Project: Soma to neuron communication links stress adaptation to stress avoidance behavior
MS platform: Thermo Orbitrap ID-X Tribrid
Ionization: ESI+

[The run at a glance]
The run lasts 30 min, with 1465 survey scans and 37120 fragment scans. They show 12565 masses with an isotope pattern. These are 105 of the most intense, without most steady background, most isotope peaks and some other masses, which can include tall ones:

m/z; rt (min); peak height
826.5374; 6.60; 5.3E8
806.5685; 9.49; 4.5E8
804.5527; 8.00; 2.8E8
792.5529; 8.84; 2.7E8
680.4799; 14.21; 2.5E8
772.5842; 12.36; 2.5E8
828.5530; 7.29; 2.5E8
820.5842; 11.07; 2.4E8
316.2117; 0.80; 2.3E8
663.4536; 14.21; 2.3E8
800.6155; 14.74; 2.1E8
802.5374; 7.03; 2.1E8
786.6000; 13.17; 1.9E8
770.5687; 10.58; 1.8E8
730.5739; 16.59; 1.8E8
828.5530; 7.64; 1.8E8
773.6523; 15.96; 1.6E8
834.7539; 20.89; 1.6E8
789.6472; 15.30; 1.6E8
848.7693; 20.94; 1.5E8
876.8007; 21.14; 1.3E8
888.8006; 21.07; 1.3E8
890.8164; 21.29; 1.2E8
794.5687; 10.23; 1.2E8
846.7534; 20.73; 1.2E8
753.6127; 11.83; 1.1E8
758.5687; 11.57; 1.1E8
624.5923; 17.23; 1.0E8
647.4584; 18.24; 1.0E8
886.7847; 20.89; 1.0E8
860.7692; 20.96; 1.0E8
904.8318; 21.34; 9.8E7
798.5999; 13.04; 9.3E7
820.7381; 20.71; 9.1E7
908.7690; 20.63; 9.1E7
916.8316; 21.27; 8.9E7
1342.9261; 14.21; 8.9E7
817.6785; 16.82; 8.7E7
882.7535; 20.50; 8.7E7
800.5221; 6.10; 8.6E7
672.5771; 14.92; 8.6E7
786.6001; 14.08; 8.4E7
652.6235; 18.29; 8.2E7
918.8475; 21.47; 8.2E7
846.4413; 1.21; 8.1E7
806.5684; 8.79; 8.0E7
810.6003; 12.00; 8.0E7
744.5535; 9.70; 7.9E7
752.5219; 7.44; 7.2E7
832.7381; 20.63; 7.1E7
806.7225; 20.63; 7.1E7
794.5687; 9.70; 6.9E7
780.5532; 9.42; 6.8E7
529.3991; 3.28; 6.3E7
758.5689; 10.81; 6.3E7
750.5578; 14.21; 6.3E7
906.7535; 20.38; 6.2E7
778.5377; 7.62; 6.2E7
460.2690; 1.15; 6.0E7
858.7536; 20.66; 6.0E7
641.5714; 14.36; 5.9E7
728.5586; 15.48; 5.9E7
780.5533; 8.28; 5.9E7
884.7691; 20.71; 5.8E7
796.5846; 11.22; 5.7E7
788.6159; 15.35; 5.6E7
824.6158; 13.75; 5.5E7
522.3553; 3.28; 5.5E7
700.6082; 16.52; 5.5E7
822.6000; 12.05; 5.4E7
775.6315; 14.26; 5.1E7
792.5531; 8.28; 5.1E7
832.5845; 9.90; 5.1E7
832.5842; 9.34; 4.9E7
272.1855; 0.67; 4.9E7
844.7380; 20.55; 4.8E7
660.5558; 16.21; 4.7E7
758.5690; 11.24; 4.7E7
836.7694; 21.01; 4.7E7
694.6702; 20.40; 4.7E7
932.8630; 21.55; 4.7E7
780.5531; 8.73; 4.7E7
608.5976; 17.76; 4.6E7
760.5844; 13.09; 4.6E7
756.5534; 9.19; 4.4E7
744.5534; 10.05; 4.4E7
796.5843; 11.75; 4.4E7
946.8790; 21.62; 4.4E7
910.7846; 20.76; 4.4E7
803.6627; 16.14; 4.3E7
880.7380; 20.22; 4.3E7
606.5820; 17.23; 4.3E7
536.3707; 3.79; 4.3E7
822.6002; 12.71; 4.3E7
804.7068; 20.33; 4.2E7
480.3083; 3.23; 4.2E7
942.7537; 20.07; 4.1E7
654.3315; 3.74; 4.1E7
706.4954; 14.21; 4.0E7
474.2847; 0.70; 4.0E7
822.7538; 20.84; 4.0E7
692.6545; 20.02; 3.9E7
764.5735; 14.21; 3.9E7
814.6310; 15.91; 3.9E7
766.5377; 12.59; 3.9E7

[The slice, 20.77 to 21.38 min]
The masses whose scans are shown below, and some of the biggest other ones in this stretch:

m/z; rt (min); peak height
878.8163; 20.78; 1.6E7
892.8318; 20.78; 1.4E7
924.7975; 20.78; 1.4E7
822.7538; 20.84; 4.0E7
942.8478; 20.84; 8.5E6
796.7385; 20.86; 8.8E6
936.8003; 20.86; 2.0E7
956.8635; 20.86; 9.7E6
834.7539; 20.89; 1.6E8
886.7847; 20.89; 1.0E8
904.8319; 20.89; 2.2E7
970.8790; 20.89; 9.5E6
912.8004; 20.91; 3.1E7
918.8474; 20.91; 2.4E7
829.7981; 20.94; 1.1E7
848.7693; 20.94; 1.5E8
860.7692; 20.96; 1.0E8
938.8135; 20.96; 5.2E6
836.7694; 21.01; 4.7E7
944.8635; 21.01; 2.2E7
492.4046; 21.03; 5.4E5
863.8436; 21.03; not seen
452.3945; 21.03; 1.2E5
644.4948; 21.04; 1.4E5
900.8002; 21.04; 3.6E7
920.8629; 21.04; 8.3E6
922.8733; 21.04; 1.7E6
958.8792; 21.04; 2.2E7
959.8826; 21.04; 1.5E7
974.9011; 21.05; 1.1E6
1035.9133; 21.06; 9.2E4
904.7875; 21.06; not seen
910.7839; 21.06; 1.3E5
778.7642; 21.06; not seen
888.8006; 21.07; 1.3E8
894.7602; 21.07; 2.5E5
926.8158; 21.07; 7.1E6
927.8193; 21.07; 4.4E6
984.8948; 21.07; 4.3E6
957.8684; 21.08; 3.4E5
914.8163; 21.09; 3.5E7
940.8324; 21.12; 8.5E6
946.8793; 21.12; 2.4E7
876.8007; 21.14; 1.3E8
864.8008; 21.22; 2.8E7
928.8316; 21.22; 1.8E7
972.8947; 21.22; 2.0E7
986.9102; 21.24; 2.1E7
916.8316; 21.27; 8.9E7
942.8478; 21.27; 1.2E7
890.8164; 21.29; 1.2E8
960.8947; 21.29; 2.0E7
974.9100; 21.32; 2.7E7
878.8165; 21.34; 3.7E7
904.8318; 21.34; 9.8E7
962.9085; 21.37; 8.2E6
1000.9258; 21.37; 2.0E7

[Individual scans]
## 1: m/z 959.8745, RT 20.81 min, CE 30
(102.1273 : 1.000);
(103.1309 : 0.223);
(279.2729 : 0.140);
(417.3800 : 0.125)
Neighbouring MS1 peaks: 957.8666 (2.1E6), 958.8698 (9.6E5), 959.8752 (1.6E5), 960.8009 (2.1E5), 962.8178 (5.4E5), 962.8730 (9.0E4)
Best ion formula, uncertain: C60H115N2O6+. Another ion of the same compound would help confirm this. (p = 0.87).
Annotated peaks: 102.1273 C6H16N+

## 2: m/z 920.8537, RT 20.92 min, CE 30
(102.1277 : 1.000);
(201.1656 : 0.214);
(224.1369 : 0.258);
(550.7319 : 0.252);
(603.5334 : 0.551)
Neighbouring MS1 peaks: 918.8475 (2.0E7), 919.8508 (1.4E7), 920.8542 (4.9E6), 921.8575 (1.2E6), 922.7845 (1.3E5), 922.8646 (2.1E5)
Best ion formula, uncertain: C58H112NO6+. The selected precursor is its M+2 isotope peak. (p = 0.78)

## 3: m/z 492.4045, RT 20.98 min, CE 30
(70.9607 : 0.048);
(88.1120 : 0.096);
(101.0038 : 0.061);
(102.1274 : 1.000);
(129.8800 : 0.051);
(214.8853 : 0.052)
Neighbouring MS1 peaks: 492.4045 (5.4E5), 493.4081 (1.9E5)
Best ion formula, uncertain: C30H54NO4+. (p = 0.68).
Annotated peaks: 88.1120 C5H14N+; 102.1274 C6H16N+

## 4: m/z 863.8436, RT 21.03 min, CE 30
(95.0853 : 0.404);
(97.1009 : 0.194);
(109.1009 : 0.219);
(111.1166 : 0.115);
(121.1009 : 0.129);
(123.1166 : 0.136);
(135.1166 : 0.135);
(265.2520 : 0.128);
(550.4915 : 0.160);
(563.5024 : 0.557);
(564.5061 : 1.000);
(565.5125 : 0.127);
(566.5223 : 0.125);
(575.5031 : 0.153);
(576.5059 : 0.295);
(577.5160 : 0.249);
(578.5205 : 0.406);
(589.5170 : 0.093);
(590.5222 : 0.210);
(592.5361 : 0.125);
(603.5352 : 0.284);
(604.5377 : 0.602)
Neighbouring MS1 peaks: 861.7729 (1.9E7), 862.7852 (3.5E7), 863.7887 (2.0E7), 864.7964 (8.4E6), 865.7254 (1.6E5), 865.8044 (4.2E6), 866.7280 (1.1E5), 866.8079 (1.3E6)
By mass alone: 135.1166 C10H15+, 123.1166 C9H15+, 121.1009 C9H13+, 111.1166 C8H15+, 109.1009 C8H13+, 97.1009 C7H13+, 95.0853 C7H11+.

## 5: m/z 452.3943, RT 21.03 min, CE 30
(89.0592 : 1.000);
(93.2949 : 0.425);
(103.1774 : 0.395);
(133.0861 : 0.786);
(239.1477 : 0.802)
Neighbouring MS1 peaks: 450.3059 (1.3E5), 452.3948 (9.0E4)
[M+NH4]+ of C24H50O6; probably CCCCCCCCCCCCCCOCCOCCOCCOCCOCCO or a near isomer. (p = 0.74).
Annotated peaks: 239.1477 C10H23O6+

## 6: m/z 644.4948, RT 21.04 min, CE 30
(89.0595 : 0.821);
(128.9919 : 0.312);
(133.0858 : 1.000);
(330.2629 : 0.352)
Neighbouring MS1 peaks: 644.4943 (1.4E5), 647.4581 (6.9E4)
Best ion formula, uncertain: C32H70NO11+. (p = 0.82). Class: Organooxygen compounds.
Annotated peaks: 89.0595 C4H9O2+; 133.0858 C6H13O3+; 330.2629 C18H36NO4+

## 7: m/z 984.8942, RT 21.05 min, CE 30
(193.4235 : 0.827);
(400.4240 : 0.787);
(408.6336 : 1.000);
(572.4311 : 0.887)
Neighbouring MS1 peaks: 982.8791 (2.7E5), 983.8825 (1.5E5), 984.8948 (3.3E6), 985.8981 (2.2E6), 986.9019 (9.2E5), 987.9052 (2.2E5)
Best ion formula, uncertain: C63H118NO6+. A better scan would help confirm this. Much of the strong signal is not assigned to this ion.

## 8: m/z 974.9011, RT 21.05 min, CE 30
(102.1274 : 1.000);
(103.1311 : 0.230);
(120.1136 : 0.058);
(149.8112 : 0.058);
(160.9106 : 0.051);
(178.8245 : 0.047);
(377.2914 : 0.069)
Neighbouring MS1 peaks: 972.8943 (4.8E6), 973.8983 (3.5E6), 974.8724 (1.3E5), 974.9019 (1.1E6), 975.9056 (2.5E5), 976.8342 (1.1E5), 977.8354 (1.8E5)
Best ion formula, uncertain: C62H118NO6+. The selected precursor is its M+2 isotope peak. (p = 0.62)

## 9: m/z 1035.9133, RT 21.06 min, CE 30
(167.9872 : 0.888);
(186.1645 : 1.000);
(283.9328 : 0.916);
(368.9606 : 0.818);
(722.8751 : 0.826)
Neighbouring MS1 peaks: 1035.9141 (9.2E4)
Best ion formula, uncertain: C67H120NO6+. The selected precursor is its M+1 isotope peak.

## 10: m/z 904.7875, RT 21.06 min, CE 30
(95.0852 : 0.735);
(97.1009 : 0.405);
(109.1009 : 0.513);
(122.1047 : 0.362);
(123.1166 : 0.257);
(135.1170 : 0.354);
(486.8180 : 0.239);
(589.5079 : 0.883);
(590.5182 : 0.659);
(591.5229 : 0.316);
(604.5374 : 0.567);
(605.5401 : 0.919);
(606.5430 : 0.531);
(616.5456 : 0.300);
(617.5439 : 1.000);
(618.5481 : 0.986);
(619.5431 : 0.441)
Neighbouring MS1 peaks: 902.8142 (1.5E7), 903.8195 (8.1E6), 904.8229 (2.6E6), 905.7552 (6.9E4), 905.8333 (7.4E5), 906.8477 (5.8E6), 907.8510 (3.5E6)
By mass alone: 123.1166 C9H15+, 109.1009 C8H13+, 97.1009 C7H13+, 95.0852 C7H11+.

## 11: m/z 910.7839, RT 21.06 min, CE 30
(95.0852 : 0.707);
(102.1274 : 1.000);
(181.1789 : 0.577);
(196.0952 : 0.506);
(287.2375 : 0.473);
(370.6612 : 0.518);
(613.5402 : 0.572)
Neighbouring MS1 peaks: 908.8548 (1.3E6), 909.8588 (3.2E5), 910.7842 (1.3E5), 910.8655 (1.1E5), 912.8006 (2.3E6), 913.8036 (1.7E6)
The ion is C56H105NNaO6+. Another ion of the same compound would help confirm this. (p = 0.98).
Annotated peaks: 95.0852 C7H11+; 102.1274 C6H16N+; 613.5402 C37H73O6+

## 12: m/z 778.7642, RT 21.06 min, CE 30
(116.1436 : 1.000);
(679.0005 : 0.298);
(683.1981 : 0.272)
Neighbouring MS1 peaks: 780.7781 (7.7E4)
Best ion formula, uncertain: C50H100NO4+. (p = 0.71).
Annotated peaks: 116.1436 C7H18N+

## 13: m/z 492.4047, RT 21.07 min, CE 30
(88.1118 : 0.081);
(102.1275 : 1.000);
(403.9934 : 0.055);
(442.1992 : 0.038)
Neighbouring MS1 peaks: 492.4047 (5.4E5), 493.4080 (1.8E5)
Best ion formula, uncertain: C30H54NO4+. (p = 0.73).
Annotated peaks: 88.1118 C5H14N+; 102.1275 C6H16N+

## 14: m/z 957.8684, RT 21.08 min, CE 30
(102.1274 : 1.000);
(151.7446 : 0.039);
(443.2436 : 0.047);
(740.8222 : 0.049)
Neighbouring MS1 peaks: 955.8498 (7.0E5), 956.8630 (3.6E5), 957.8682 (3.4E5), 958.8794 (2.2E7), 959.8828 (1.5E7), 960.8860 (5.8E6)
Best ion formula, uncertain: C61H114NO6+. The selected precursor is its M+1 isotope peak. (p = 0.80)

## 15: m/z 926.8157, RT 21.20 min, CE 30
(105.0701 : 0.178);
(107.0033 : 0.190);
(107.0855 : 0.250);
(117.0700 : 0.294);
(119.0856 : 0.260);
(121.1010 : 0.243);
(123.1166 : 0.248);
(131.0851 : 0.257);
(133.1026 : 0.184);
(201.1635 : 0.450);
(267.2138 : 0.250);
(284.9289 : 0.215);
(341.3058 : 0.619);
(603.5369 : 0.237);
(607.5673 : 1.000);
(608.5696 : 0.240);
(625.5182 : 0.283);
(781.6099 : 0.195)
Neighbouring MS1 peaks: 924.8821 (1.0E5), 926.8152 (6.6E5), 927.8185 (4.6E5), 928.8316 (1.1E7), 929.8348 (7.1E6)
The ion is C59H108NO6+. (p = 0.97).
Annotated peaks: 105.0701 C8H9+; 107.0855 C8H11+; 117.0700 C9H9+; 119.0856 C9H11+; 121.1010 C9H13+; 123.1166 C9H15+; 131.0851 C10H11+; 201.1635 C15H21+; 607.5673 C42H73NO+•; 625.5182 C41H69O4+

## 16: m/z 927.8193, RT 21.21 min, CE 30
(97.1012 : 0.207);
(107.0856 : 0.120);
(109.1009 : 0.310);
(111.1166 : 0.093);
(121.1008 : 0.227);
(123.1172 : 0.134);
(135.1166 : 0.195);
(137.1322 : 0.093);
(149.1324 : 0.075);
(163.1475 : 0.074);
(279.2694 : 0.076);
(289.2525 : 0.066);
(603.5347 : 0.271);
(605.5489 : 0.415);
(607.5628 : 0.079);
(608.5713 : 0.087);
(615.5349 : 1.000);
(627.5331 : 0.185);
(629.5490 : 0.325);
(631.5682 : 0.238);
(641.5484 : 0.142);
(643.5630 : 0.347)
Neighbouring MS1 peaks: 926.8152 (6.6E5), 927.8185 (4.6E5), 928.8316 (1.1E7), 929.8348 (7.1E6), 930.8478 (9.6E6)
Best ion formula, uncertain: C59H108NO6+.

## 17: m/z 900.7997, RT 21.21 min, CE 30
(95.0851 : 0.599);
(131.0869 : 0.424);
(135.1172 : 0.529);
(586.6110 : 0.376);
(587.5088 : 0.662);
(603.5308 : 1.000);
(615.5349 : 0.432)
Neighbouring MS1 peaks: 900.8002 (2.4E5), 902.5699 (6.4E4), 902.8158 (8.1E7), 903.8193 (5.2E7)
The ion is C57H106NO6+.

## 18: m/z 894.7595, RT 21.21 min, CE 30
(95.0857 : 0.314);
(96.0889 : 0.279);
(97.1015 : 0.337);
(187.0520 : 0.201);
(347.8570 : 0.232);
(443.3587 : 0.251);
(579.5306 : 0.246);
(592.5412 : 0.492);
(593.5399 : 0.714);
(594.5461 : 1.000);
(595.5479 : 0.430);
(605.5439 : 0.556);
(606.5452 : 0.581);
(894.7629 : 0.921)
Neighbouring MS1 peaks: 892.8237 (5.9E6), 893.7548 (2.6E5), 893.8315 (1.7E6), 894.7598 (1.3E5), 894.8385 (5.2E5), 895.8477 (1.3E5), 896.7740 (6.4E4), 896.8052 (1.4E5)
Best ion formula, uncertain: C56H102NaO6+. The selected precursor is its M+1 isotope peak. The spectrum may be mixed.

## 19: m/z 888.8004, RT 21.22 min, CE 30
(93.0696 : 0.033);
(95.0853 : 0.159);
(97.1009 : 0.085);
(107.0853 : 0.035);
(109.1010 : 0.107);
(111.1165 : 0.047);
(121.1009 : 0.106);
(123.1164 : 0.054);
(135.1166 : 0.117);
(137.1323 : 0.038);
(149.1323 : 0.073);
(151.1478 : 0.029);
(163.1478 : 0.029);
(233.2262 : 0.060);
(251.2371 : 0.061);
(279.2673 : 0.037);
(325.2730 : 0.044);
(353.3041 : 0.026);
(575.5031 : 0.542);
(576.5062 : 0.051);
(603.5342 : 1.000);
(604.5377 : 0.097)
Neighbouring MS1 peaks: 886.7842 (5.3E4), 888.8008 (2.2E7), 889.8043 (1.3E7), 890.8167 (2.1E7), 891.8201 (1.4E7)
triacylglycerol; TG 53:3; C56H102O6; [M+NH4]+. Sum composition; the individual chains are not resolved.
Annotated peaks: 95.0853 C7H11+; 97.1009 C7H13+; 109.1010 C8H13+; 111.1165 C8H15+; 121.1009 C9H13+; 123.1164 C9H15+; 135.1166 C10H15+; 149.1323 C11H17+; 233.2262 C17H29+; 251.2371 C17H31O+; 325.2730 C20H37O3+; 575.5031 C37H67O4+; 603.5342 C39H71O4+

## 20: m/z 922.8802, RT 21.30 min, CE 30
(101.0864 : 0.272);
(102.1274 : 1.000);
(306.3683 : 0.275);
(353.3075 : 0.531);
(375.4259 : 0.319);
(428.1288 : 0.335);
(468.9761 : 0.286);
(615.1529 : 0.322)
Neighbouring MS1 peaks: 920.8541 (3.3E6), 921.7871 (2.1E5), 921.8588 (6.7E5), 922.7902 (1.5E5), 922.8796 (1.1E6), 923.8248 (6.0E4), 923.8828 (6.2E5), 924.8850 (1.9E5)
Best ion formula, uncertain: C58H116NO6+.

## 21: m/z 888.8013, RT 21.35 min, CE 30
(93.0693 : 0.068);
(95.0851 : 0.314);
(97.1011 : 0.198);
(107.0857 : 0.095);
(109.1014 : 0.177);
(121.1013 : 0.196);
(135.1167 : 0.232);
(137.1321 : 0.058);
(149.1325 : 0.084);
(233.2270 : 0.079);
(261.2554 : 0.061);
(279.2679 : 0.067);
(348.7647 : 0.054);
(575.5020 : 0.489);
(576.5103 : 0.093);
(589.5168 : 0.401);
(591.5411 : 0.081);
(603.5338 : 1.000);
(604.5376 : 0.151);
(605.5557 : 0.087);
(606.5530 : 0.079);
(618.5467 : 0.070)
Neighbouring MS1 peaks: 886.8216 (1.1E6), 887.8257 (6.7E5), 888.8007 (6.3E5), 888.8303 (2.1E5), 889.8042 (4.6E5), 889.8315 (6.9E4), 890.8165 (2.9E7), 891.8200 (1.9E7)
Ion C56H106NO6+, likely [M+NH4]+ of C56H102O6; structure open. (p = 0.97).
Annotated peaks: 93.0693 C7H9+; 95.0851 C7H11+; 97.1011 C7H13+; 107.0857 C8H11+; 109.1014 C8H13+; 121.1013 C9H13+; 135.1167 C10H15+; 137.1321 C10H17+; 149.1325 C11H17+; 279.2679 C19H35O+; 575.5020 C37H67O4+; 589.5168 C38H69O4+; 603.5338 C39H71O4+

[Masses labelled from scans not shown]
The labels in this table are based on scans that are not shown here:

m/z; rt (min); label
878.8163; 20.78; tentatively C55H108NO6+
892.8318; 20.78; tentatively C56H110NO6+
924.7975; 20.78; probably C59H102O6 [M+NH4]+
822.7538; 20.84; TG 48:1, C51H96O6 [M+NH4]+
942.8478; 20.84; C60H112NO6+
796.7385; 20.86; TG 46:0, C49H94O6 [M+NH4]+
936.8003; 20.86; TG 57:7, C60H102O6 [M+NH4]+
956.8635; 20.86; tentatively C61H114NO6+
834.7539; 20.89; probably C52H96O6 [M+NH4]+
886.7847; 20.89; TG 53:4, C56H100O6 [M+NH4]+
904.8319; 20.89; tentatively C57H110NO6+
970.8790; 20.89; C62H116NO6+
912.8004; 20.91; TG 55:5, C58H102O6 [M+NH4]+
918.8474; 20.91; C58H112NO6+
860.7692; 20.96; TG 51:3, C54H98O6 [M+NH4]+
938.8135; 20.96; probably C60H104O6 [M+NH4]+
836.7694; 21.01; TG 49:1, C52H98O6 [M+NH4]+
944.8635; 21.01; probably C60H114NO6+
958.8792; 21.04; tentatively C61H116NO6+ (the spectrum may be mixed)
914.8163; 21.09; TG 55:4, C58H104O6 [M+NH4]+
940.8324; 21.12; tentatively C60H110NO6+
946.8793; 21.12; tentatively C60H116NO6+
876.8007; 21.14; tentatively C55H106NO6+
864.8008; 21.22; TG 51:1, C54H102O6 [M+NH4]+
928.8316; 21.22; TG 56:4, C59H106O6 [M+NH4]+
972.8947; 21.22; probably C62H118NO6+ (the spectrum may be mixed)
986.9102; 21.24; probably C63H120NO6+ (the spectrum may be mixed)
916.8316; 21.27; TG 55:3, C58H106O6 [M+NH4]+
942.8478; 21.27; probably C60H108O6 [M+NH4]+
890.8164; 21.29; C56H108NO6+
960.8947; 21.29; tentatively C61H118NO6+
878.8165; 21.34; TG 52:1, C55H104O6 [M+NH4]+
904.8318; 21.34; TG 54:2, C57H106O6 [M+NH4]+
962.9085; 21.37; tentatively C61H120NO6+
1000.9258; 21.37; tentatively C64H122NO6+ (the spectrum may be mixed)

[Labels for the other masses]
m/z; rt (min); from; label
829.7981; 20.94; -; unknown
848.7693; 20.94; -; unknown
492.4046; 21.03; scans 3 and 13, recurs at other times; tentatively C30H54NO4+ (perhaps background, or a peak's tail)
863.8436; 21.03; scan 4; unknown
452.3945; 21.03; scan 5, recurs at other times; likely CCCCCCCCCCCCCCOCCOCCOCCOCCOCCO or an isomer, C24H50O6 [M+NH4]+, usually a lab contaminant (perhaps background, or a peak's tail)
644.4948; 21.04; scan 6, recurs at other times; tentatively C32H70NO11+ (perhaps background, or a peak's tail)
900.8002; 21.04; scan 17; probably C57H106NO6+
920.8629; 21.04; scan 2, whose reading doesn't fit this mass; unknown
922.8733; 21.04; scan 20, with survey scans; probably an isotope peak of 920.8629, and not the ion that its scan alone suggests
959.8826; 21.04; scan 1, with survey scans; probably an isotope peak of 958.8792, and not the ion that its scan alone suggests
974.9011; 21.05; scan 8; perhaps an isotope peak of C62H118NO6+
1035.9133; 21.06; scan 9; perhaps an isotope peak of C67H120NO6+
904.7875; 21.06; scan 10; unknown
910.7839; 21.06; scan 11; probably C56H105NNaO6+
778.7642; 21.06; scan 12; tentatively C50H100NO4+ (not in the survey scan, so doubtful)
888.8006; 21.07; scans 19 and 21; TG 53:3, C56H102O6 [M+NH4]+
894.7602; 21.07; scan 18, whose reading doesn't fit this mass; unknown
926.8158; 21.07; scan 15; C59H108NO6+
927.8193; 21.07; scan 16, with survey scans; probably an isotope peak of 926.8158
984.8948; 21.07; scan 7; tentatively C63H118NO6+ (the spectrum may be mixed)
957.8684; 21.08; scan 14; perhaps an isotope peak of C61H114NO6+
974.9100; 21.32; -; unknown